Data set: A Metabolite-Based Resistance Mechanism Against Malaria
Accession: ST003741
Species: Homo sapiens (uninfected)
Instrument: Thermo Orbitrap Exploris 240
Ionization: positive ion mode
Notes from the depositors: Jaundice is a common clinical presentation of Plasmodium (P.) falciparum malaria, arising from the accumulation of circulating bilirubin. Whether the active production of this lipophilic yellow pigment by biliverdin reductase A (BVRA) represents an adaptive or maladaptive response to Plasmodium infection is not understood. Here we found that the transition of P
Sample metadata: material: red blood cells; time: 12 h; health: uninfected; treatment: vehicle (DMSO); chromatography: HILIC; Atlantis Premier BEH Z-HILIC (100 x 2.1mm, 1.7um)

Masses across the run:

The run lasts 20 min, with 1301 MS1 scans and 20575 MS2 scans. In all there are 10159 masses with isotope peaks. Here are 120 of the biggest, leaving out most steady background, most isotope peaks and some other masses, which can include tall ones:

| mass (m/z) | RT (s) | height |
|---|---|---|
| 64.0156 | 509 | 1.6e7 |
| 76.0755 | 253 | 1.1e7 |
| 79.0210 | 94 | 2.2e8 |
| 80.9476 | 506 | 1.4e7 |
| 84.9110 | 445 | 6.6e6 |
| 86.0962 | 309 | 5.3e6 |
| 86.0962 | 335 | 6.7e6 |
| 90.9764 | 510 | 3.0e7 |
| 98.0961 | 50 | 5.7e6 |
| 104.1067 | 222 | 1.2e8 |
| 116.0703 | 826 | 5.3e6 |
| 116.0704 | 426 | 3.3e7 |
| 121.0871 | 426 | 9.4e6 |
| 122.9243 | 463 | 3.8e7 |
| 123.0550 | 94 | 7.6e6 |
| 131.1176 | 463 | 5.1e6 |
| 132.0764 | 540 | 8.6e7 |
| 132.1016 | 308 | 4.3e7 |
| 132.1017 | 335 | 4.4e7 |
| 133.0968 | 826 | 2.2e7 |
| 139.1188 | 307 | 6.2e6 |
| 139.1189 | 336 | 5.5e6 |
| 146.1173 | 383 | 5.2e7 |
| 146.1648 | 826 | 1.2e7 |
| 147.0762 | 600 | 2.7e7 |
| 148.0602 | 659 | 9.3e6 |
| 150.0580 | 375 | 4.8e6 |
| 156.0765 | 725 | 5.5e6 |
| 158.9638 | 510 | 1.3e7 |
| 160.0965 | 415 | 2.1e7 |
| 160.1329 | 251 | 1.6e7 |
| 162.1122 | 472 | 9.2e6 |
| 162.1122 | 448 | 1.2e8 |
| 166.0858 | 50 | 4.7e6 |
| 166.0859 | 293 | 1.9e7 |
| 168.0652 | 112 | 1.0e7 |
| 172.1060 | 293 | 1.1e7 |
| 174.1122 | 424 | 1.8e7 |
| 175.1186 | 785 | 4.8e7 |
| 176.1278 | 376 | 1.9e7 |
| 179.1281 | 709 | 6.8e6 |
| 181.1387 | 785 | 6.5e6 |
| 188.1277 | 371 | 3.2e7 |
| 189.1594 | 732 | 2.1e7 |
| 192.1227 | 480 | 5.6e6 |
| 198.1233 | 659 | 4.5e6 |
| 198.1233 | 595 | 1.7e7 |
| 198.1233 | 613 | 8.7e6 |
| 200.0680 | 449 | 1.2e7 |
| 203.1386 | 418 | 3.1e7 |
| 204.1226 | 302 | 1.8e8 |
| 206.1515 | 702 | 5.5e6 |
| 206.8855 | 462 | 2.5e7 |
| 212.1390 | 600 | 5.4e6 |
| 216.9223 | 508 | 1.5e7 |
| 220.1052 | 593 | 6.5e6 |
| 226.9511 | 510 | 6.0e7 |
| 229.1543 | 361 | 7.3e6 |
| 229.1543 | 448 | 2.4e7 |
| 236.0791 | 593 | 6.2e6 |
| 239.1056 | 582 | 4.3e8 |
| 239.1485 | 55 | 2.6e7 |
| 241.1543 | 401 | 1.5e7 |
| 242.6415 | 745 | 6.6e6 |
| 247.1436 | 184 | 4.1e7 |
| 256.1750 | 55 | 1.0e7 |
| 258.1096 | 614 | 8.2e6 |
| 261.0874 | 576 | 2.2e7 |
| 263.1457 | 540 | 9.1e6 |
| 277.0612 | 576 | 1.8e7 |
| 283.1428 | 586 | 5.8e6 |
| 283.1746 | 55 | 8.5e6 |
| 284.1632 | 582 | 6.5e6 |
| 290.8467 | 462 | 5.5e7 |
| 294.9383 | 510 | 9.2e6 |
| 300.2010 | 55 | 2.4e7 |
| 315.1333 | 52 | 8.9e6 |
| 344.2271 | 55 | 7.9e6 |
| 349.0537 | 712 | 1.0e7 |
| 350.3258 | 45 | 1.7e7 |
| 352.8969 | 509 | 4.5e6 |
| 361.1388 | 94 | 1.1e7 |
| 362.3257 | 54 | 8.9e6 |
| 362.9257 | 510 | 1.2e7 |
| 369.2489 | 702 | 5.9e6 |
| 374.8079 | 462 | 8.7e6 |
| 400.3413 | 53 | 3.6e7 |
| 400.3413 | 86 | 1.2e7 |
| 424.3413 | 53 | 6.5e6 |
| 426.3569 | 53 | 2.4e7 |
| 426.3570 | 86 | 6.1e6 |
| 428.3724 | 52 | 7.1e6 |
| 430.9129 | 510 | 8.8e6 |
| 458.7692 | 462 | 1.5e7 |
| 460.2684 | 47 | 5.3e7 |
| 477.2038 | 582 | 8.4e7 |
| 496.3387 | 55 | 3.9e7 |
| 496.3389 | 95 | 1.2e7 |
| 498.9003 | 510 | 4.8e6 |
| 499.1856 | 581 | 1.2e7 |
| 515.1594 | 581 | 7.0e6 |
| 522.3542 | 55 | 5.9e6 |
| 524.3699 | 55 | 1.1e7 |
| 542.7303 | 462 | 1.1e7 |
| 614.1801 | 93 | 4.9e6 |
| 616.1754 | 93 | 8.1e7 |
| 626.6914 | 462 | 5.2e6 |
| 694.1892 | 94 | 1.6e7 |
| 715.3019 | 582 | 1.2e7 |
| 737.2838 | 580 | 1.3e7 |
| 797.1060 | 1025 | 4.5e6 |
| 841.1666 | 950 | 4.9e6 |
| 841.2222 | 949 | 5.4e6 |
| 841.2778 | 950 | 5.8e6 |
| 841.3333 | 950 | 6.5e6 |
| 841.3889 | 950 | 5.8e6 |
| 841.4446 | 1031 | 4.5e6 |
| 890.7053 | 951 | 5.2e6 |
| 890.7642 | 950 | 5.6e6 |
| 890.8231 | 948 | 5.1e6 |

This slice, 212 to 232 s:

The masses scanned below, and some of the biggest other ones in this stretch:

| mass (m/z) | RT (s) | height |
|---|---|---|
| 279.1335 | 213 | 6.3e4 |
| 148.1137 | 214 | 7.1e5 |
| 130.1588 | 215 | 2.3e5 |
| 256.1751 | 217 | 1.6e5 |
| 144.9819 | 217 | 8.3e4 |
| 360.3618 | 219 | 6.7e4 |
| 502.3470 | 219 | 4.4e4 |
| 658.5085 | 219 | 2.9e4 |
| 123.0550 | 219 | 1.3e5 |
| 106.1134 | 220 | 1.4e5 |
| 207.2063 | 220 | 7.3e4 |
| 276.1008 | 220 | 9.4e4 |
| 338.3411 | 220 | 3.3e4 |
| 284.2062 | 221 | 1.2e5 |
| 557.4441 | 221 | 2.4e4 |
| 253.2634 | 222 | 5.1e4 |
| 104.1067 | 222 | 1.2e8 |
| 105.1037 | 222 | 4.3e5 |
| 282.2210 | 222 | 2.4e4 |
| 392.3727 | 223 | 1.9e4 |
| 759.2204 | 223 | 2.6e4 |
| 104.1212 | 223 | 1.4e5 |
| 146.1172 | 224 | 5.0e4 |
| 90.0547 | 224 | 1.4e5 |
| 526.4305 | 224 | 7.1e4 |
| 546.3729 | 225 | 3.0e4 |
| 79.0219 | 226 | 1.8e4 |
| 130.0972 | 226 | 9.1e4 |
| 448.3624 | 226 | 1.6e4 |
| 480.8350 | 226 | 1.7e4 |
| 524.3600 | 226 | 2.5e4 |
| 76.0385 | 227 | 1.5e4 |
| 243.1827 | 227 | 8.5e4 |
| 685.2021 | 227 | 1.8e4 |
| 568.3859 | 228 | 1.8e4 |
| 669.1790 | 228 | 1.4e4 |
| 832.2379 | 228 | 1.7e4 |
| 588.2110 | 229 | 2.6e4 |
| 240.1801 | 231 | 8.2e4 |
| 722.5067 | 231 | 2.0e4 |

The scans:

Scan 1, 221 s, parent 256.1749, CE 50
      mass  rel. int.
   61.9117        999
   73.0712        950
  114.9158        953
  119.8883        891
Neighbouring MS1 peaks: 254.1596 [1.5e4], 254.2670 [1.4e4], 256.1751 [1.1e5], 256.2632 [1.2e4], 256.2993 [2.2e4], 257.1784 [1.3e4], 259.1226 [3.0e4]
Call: Composition C10H26NO6+; not identified further. Another ion of the same compound would help confirm this. Much of the strong signal is not assigned to this ion.

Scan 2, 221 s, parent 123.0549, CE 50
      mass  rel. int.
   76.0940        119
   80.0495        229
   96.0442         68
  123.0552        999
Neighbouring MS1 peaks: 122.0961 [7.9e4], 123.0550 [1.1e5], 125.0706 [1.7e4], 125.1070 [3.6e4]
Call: [M+H]+ of C6H6N2O; best candidate, uncertain: Nicotinamide, NC(=O)c1cccnc1.
Peaks: 123.0552 = C6H7N2O+ (precursor); 96.0442 = C5H6NO+; 80.0495 = C5H6N+
Chance of each structure for C6H6N2O [M+H]+: Nicotinamide, NC(=O)c1cccnc1, p=0.51; Isonicotinamide, NC(=O)c1ccncc1, p=0.16; 2-(nitrosomethyl)pyridine, O=NCc1ccccn1, p=0.03; other, p=0.30

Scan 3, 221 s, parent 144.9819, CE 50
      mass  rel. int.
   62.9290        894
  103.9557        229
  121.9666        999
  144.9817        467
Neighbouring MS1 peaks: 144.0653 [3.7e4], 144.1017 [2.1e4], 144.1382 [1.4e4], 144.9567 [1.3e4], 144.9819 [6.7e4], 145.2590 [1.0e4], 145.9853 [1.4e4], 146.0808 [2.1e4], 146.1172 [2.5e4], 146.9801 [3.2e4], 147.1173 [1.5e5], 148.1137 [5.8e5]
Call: Likely inorganic or metal-containing ion. A better scan would help confirm this.

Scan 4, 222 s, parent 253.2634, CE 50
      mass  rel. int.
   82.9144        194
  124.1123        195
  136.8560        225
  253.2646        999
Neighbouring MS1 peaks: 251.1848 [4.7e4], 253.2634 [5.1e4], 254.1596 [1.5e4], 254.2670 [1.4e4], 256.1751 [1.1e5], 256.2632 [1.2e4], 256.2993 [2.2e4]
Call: Tentative composition C16H33N2+. A better scan would help confirm this.

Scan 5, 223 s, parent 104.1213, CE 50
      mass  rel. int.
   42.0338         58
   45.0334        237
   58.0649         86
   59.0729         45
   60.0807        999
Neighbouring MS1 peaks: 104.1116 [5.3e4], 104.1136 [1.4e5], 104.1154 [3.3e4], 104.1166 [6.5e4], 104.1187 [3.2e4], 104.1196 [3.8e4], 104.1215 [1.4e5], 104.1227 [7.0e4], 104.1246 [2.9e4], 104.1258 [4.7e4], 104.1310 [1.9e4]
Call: Unassigned. The spectrum may be mixed.

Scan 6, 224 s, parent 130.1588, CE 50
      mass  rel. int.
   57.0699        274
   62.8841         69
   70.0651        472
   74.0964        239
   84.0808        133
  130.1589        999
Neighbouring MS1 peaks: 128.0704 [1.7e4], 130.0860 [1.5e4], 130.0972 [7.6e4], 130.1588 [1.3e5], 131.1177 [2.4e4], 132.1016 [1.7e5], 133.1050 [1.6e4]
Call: Composition C8H20N+; not identified further.

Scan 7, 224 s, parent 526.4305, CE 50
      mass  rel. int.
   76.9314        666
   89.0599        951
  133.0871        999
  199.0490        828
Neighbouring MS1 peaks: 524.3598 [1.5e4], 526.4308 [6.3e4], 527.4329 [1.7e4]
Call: Tentative composition C27H60NO8+.

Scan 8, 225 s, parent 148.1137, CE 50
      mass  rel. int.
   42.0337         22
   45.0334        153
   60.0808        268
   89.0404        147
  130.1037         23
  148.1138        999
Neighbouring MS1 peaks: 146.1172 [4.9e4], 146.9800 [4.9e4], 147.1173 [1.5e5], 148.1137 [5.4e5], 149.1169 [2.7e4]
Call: Losses from the precursor: C3H9N to 89.0404. By mass alone: 60.0808 C3H10N+, 42.0337 C2H4N+.

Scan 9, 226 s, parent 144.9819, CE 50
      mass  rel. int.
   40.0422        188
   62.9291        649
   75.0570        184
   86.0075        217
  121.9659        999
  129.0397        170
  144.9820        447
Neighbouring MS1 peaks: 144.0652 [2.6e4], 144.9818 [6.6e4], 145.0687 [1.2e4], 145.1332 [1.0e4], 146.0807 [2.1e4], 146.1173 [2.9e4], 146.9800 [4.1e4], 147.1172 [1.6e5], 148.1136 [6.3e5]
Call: Likely inorganic or metal-containing ion. A better scan would help confirm this.

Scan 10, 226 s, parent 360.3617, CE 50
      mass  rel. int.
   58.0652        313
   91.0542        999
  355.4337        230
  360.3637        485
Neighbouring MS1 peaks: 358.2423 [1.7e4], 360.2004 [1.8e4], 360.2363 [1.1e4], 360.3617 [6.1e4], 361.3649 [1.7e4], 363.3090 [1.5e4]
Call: [M]+ of C25H46N; probably Cetalkonium, CCCCCCCCCCCCCCCC[N+](C)(C)Cc1ccccc1 or a near isomer. Likely class: Benzene and substituted derivatives.
Peaks: 360.3637 = C25H46N+ (precursor); 91.0542 = C7H7+; 58.0652 = C3H8N+

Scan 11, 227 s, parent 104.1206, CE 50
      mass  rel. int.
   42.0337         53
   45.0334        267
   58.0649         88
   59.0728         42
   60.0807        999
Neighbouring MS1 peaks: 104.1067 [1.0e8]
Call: No annotation. The spectrum may be mixed.

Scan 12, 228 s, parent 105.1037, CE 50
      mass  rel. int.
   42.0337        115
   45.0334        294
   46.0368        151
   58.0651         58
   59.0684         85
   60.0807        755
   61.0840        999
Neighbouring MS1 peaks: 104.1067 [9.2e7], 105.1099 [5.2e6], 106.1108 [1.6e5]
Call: By mass alone: 60.0807 C3H10N+, 58.0651 C3H8N+, 45.0334 C2H5O+. The spectrum may be mixed.

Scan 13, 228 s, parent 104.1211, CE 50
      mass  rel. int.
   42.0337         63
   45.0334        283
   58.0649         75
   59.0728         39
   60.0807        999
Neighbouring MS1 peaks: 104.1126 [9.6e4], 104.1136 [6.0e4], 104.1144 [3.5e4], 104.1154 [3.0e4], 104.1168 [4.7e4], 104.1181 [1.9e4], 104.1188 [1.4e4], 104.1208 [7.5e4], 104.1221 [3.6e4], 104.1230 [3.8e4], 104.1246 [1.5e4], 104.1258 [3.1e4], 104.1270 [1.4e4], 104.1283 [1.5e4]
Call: Unknown. The spectrum may be mixed.

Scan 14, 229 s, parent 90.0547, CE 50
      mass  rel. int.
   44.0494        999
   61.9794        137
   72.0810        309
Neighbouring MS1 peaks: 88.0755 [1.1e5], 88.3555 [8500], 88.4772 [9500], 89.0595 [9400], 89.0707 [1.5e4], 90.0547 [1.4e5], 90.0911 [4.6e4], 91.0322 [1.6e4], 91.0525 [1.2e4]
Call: Likely formula C3H7NO2 ([M+H]+, ion C3H8NO2+).
Peaks: 44.0494 = C2H6N+
Chance of each structure for C3H7NO2 [M+H]+: Sarcosine, CNCC(=O)O, p=0.14; Alanine, CC(N)C(=O)O, p=0.04; other, p=0.82

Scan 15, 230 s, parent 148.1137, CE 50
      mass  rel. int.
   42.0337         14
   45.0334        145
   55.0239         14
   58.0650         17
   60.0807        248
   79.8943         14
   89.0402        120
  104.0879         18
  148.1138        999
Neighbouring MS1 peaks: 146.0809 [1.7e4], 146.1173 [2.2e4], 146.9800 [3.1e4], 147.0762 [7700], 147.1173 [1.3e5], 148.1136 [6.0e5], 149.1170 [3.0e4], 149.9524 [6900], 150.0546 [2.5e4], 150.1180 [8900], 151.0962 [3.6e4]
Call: Losses from the precursor: C3H9N to 89.0402. By mass alone: 60.0807 C3H10N+, 58.0650 C3H8N+, 42.0337 C2H4N+.

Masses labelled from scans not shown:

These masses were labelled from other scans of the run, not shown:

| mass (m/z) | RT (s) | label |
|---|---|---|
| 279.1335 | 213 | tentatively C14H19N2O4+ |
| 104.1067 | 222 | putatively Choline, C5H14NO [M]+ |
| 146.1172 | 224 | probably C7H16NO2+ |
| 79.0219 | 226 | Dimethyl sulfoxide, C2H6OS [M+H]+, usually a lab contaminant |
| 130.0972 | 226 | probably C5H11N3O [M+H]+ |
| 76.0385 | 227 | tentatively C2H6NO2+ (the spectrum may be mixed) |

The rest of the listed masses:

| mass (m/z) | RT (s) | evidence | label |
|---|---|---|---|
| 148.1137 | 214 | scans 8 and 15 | unknown |
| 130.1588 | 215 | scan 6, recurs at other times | probably C8H20N+ (perhaps background, or a peak's tail) |
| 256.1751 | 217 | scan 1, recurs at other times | probably C10H26NO6+ (the spectrum may be mixed) (perhaps background, or a peak's tail) |
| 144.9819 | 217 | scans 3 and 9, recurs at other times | probably an inorganic or metal-containing ion (perhaps background, or a peak's tail) |
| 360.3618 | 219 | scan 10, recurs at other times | likely Cetalkonium or an isomer, C25H46N [M]+, usually a lab contaminant (perhaps background, or a peak's tail) |
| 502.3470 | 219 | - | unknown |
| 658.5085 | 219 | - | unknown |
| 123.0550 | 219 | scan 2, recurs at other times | tentatively Nicotinamide, C6H6N2O [M+H]+ (perhaps background, or a peak's tail) |
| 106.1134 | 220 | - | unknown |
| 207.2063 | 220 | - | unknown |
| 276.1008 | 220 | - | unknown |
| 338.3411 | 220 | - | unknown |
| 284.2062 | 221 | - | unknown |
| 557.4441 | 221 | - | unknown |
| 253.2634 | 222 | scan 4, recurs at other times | tentatively C16H33N2+ (perhaps background, or a peak's tail) |
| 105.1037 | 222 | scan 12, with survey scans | probably an isotope peak of 104.1067 |
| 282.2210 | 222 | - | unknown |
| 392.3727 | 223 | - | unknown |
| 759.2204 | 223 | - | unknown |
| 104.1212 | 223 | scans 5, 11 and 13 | unknown |
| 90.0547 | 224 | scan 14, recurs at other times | probably C3H7NO2 [M+H]+ (perhaps background, or a peak's tail) |
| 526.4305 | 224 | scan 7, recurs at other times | tentatively C27H60NO8+ (perhaps background, or a peak's tail) |
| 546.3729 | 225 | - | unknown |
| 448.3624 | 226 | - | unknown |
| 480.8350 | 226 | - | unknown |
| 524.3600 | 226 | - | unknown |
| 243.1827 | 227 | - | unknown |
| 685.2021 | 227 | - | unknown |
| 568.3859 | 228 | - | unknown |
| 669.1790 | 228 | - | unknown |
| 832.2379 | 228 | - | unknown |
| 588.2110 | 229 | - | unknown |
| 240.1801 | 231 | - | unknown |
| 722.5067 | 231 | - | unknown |